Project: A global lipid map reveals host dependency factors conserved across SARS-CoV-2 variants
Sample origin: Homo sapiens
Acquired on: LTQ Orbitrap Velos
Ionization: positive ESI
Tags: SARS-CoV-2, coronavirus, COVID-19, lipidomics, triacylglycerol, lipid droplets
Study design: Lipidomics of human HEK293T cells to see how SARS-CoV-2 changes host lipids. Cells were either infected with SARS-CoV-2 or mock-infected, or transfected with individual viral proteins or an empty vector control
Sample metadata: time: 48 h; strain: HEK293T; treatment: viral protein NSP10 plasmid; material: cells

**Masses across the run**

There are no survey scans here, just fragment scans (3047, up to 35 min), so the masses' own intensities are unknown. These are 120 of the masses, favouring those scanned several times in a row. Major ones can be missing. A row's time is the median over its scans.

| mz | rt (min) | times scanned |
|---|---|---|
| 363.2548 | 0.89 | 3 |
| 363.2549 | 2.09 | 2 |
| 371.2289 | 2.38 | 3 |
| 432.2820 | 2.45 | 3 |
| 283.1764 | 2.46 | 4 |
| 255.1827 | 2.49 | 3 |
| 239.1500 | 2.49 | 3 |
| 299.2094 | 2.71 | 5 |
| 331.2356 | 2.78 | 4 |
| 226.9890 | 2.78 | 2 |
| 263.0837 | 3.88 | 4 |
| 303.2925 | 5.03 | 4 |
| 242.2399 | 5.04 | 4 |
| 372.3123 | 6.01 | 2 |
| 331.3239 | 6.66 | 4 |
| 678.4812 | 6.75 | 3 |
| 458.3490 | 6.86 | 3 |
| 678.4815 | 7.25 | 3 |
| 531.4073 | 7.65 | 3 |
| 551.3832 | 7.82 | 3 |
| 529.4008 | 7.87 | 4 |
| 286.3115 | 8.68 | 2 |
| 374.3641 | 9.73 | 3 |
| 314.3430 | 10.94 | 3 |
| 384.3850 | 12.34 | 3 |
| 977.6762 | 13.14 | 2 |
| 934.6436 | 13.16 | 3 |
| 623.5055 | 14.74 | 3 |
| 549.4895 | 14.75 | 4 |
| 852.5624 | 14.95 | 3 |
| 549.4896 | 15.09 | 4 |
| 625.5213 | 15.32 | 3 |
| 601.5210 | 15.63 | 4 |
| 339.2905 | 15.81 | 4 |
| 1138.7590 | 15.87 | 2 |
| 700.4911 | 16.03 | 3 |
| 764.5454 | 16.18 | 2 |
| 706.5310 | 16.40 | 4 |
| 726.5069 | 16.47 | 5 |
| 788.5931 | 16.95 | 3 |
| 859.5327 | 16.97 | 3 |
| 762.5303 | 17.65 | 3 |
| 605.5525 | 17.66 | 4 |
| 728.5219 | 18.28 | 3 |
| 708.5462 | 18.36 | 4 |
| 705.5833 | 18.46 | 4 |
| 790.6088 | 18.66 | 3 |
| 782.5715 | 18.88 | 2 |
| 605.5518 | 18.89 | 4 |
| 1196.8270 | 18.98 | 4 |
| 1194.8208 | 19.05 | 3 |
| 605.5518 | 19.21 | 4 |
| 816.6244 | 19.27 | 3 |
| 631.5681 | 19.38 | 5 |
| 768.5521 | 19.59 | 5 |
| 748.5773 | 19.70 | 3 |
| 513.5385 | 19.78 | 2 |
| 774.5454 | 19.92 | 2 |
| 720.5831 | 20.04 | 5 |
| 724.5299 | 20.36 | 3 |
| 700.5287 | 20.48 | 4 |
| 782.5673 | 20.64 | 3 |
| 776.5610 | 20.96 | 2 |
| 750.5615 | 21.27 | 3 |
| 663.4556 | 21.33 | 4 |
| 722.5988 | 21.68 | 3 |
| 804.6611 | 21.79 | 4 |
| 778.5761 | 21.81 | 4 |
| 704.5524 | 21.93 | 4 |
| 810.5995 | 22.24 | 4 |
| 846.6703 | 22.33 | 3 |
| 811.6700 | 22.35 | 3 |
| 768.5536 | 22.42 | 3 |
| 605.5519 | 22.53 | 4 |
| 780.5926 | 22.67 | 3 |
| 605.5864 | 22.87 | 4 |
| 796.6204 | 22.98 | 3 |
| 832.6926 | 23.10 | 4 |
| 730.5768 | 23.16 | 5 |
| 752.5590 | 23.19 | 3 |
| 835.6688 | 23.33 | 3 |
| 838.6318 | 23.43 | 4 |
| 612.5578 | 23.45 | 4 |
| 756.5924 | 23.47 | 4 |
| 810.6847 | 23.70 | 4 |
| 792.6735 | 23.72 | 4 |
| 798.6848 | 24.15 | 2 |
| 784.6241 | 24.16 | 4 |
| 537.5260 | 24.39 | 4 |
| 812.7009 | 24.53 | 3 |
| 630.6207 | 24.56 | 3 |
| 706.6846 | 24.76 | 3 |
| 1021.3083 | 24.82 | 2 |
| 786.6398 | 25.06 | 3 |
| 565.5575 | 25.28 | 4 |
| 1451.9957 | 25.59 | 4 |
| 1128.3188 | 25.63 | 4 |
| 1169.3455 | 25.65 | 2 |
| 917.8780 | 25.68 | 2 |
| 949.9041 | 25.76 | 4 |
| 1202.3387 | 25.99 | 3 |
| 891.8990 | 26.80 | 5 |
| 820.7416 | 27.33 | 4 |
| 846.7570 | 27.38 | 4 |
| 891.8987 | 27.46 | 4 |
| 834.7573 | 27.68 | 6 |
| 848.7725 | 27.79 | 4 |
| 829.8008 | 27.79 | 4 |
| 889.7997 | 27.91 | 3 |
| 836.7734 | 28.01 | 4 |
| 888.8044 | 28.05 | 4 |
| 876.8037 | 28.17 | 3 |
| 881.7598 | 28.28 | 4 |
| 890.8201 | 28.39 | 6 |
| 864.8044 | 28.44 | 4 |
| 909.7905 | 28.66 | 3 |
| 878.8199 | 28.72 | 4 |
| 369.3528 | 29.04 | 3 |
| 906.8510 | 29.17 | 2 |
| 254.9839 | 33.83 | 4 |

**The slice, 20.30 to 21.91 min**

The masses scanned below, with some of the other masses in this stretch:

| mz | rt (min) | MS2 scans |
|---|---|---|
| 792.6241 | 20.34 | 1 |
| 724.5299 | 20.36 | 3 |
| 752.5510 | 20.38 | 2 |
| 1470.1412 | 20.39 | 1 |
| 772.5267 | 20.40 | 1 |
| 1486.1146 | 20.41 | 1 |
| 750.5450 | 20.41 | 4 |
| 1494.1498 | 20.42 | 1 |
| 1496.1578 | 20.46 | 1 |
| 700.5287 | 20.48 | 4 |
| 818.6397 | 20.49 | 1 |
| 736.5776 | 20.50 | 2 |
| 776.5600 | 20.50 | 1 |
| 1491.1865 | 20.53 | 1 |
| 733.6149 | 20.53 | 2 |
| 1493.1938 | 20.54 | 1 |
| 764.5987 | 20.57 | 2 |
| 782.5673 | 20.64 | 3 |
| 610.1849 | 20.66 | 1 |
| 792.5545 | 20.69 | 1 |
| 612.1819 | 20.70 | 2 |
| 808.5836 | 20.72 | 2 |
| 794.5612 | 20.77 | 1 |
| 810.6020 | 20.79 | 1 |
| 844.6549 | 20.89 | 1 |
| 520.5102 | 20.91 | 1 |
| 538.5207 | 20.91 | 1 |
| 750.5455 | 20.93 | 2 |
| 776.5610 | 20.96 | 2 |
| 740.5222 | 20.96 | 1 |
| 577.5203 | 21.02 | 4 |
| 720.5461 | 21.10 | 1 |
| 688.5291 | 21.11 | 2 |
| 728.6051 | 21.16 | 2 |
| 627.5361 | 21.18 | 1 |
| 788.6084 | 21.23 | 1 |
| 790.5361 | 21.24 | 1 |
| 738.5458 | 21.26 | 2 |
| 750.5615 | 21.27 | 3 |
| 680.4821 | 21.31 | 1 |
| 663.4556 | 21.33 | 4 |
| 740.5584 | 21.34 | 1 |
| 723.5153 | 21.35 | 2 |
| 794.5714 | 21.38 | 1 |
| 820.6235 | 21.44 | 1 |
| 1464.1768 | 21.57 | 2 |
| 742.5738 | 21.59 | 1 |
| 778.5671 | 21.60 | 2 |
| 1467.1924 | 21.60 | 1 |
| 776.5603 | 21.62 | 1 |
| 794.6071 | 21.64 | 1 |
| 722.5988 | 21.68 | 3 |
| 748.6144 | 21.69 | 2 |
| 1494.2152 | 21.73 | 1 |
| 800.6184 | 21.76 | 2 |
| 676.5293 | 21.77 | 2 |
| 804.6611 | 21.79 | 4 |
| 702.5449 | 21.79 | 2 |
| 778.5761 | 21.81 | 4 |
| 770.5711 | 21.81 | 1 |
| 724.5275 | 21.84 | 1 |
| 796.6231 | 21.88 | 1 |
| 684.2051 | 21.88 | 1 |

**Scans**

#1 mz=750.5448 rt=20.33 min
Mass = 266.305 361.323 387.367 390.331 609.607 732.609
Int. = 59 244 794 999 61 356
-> Ion C43H77NO7P+, likely [M+H]+ of C43H76NO7P; structure open. A better scan would help confirm this. Estimated probability 0.74.

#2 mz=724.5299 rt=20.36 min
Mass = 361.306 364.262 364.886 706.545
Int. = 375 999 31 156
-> Ion formula probably C41H75NO7P+. Estimated probability 0.86. Class: Glycerophospholipids.
Peaks:
  364.262 C18H39NO4P+

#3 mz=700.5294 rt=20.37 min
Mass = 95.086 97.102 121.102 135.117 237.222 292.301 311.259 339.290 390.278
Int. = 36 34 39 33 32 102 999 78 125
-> Likely the lipid PE O-34:3 (C39H74NO7P, [M+H]+). Estimated probability 0.88.
Peaks:
  390.278 C20H41NO4P+
  339.290 C21H39O3+
  311.259 C19H35O3+
  292.301 C20H38N+

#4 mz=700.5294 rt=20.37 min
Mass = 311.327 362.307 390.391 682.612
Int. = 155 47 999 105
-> Ion formula probably C39H75NO7P+. A better scan would help confirm this.

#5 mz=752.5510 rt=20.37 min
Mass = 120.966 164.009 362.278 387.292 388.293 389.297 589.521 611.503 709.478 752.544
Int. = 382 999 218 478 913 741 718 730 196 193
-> Not annotated.

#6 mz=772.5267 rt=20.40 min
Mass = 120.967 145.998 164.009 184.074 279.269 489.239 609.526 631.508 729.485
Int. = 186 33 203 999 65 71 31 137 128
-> Ion formula probably C43H76NNaO7P+. Estimated probability 0.76. Class: Glycerophospholipids.
Peaks:
  729.485 C41H71NaO7P+
  489.239 C25H39NaO6P+
  279.269 C19H35O+
  164.009 C2H8NNaO4P+

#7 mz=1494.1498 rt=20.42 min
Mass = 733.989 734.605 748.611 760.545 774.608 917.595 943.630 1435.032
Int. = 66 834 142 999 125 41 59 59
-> Ion formula probably C80H164N2NaO16P2+. Another ion of the same compound would help confirm this. Some main peaks are unassigned, so the spectrum may be mixed.

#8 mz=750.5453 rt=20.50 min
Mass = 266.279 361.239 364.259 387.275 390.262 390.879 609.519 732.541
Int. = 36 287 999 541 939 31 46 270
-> Ion formula probably C43H77NO7P+.

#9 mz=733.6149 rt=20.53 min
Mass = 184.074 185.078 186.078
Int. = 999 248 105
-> Composition C41H84N2O6P+; not identified further. What was isolated is the M+2 isotope of that ion. Estimated probability 0.91.

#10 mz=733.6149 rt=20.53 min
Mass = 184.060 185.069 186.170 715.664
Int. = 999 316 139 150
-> Ion formula probably C41H84N2O6P+. What was isolated is the M+2 isotope of that ion.

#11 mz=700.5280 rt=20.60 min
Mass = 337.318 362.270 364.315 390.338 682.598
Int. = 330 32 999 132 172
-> Ion formula probably C39H75NO7P+. A better scan would help confirm this. Estimated probability 0.70.
Peaks:
  390.338 C25H44NO2+

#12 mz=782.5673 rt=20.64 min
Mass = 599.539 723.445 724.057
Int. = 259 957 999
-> Composition C42H82NNaO8P+; not identified further. A better scan would help confirm this. Some main peaks are unassigned, so the spectrum may be mixed.

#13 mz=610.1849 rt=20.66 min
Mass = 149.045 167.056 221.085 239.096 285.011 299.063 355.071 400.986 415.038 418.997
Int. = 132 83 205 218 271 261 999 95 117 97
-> Likely siloxane background ion. Estimated probability 0.95.

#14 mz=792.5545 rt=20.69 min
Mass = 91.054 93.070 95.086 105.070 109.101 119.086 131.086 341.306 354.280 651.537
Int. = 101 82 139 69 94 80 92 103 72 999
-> Lipid: PE 40:6 (C45H78NO8P, [M+H]+). Sum composition; the individual chains are not resolved.
Peaks:
  651.537 C43H71O4+
  354.280 C24H36NO+
  341.306 C21H41O3+
  131.086 C10H11+
  119.086 C9H11+
  109.101 C8H13+
  105.070 C8H9+
  95.086 C7H11+
  93.070 C7H9+
  91.054 C7H7+

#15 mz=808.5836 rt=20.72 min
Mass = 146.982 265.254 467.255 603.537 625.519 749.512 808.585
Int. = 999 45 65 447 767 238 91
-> Composition C44H84NNaO8P+; not identified further. Estimated probability 0.95.
Peaks:
  808.585 C44H84NNaO8P+ (precursor)
  749.512 C41H75NaO8P+
  467.255 C23H41NaO6P+
  265.254 C18H33O+
  146.982 C2H5NaO4P+

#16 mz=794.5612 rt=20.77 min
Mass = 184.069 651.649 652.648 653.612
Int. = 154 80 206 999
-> Tentatively the lipid PE 40:6 (C45H78NO8P, [M+H]+). What was isolated is the M+2 isotope of that ion. Estimated probability 0.57.

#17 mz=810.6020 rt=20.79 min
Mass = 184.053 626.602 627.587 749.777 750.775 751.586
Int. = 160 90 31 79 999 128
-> Ion formula probably C46H85NO8P+. A better scan would help confirm this. Some main peaks are unassigned, so the spectrum may be mixed.

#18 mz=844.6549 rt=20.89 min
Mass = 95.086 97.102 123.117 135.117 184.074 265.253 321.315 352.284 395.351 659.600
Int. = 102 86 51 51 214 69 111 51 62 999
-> Low-mass fragments fit 135.117 C10H15+, 97.102 C7H13+, 95.086 C7H11+.

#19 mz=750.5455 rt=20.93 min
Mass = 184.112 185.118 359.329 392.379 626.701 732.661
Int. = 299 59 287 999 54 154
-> Ion formula probably C43H77NO7P+. A better scan would help confirm this. Some main peaks are unassigned, so the spectrum may be mixed.

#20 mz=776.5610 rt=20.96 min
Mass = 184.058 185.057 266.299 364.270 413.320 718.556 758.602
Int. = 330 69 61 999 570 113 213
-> Ion formula probably C45H79NO7P+.

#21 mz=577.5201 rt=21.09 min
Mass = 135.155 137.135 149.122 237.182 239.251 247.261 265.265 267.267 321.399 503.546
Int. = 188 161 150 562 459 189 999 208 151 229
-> Composition C37H69O4+; not identified further. A better scan would help confirm this. Some main peaks are unassigned, so the spectrum may be mixed.

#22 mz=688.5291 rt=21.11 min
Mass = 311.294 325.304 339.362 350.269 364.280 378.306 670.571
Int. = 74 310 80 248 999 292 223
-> Composition C38H75NO7P+; not identified further. A better scan would help confirm this.

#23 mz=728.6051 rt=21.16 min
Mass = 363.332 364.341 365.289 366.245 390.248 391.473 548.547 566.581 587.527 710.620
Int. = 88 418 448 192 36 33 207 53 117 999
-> Ion formula probably C42H82NO8+. Some main peaks are unassigned, so the spectrum may be mixed.

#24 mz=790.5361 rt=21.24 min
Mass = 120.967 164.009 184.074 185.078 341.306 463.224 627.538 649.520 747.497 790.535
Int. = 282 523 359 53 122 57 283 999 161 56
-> Ion formula probably C43H78NNaO8P+. Estimated probability 0.77. Class: Glycerophospholipids. A better scan would help confirm this.
Peaks:
  790.535 C43H78NNaO8P+ (precursor)
  747.497 C41H73NaO8P+
  627.538 C41H71O4+
  463.224 C23H37NaO6P+
  341.306 C21H41O3+
  164.009 C2H8NNaO4P+

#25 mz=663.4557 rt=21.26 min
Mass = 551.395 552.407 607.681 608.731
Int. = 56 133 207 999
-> Composition C42H64O4P+; not identified further. A better scan would help confirm this. Some main peaks are unassigned, so the spectrum may be mixed.

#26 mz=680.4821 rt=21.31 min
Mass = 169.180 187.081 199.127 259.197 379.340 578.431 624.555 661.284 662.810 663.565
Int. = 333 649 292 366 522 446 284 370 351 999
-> Ion formula probably C42H67NO4P+. Another ion of the same compound would help confirm this. Some main peaks are unassigned, so the spectrum may be mixed.

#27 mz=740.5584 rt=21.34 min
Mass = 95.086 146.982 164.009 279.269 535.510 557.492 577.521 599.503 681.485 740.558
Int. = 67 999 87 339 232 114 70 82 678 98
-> Ion C40H80NNaO7P+, likely [M+Na]+ of C40H80NO7P; structure open. Estimated probability 0.88. Class: Glycerophospholipids.
Peaks:
  740.558 C40H80NNaO7P+ (precursor)
  681.485 C37H71NaO7P+
  557.492 C35H66NaO3+
  535.510 C35H67O3+
  279.269 C19H35O+
  164.009 C2H8NNaO4P+
  146.982 C2H5NaO4P+
  95.086 C7H11+

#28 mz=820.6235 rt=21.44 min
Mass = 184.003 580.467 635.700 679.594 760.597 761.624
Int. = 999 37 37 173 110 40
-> Ion formula probably C48H87NO7P+. A better scan would help confirm this. Estimated probability 0.72.

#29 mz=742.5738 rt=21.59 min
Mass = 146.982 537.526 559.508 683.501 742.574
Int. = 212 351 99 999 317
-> Ion C40H82NNaO7P+, likely [M+Na]+ of C40H82NO7P; structure open. Estimated probability 0.95.
Peaks:
  742.574 C40H82NNaO7P+ (precursor)
  683.501 C37H73NaO7P+
  559.508 C35H68NaO3+
  537.526 C35H69O3+
  146.982 C2H5NaO4P+

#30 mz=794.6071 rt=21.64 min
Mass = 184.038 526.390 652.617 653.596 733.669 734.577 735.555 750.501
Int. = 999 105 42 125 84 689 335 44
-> Ion formula probably C46H85NO7P+. A better scan would help confirm this.

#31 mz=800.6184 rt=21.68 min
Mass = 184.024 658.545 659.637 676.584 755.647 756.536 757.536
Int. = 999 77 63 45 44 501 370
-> Ion formula probably C45H87NO8P+. A better scan would help confirm this.

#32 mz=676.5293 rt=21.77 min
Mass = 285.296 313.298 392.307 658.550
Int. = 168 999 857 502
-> Ion formula probably C37H75NO7P+. Estimated probability 0.68.

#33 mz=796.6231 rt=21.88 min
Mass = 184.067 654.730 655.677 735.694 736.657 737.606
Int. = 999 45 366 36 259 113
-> Ion formula probably C46H87NO7P+. A better scan would help confirm this. Some main peaks are unassigned, so the spectrum may be mixed.

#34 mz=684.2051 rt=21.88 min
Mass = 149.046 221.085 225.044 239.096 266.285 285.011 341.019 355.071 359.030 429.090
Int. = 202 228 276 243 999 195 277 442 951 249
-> Likely siloxane background ion. Estimated probability 0.95.

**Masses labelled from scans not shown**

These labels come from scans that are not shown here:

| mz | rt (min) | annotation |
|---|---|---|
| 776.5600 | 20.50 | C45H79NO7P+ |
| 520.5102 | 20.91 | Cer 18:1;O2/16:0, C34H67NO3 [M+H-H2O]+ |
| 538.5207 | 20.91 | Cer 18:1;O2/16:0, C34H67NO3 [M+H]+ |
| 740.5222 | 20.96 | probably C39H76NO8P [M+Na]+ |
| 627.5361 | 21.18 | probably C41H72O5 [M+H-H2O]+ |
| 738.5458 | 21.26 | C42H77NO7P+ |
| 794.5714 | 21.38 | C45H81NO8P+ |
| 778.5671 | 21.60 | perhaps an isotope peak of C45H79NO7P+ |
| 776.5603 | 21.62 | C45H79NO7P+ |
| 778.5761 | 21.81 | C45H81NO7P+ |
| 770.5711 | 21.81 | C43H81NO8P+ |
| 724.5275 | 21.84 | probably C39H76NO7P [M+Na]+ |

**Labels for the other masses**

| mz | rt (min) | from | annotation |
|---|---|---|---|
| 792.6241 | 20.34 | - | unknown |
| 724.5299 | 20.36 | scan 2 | tentatively C41H75NO7P+ |
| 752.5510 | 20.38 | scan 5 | unknown |
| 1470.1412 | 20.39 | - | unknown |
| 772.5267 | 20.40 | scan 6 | tentatively C43H76NNaO7P+ |
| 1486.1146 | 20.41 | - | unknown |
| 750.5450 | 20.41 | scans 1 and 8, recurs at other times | probably C43H76NO7P [M+H]+ (perhaps background, or a peak's tail) |
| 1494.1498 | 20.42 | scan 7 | tentatively C80H164N2NaO16P2+ (the spectrum may be mixed) |
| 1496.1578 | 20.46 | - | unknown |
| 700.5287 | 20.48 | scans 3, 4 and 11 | likely PE O-34:3, C39H74NO7P [M+H]+ |
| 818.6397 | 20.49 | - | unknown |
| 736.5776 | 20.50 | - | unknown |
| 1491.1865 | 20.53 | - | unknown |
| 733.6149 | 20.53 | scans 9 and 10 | perhaps an isotope peak of C41H84N2O6P+ |
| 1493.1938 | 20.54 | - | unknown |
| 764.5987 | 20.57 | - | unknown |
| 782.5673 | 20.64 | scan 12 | probably C42H82NNaO8P+ (the spectrum may be mixed) |
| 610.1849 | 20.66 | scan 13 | probably a siloxane background ion |
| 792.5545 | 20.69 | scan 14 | PE 40:6, C45H78NO8P [M+H]+ |
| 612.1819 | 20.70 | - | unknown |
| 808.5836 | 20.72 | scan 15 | C44H84NNaO8P+ |
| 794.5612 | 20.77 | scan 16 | perhaps an isotope peak of C45H79NO8P+ |
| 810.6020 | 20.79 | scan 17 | tentatively C46H85NO8P+ (the spectrum may be mixed) |
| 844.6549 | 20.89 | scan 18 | unknown |
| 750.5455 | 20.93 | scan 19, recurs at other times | tentatively C43H77NO7P+ (the spectrum may be mixed) (perhaps background, or a peak's tail) |
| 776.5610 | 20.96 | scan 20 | tentatively C45H79NO7P+ |
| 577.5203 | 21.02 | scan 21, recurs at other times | probably C37H69O4+ (the spectrum may be mixed) (perhaps background, or a peak's tail) |
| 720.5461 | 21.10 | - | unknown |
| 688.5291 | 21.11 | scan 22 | probably C38H75NO7P+ |
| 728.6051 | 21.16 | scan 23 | tentatively C42H82NO8+ (the spectrum may be mixed) |
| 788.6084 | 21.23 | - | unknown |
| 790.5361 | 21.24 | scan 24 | tentatively C43H78NNaO8P+ |
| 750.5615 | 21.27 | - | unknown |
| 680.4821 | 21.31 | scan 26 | tentatively C42H67NO4P+ (the spectrum may be mixed) |
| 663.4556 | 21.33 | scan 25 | probably C42H64O4P+ (the spectrum may be mixed) |
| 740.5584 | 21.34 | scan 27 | probably C40H80NO7P [M+Na]+ |
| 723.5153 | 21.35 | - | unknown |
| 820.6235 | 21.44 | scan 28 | tentatively C48H87NO7P+ |
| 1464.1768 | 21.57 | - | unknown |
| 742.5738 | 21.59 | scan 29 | probably C40H82NO7P [M+Na]+ |
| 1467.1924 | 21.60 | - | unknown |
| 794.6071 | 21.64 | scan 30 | tentatively C46H85NO7P+ |
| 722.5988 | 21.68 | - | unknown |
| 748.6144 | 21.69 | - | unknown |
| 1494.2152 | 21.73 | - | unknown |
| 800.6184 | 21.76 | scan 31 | tentatively C45H87NO8P+ |
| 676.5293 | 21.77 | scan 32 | tentatively C37H75NO7P+ |
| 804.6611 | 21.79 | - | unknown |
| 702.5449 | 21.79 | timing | probably [M+H]+ of the molecule that gives 724.5275 (C39H76NO7P) |
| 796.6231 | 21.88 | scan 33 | tentatively C46H87NO7P+ (the spectrum may be mixed) |
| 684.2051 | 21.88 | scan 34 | probably a siloxane background ion |

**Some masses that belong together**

- At 21.84 min, 2 masses probably come from one molecule, C39H76NO7P: 724.5275 [M+Na]+ and 702.5449 [M+H]+.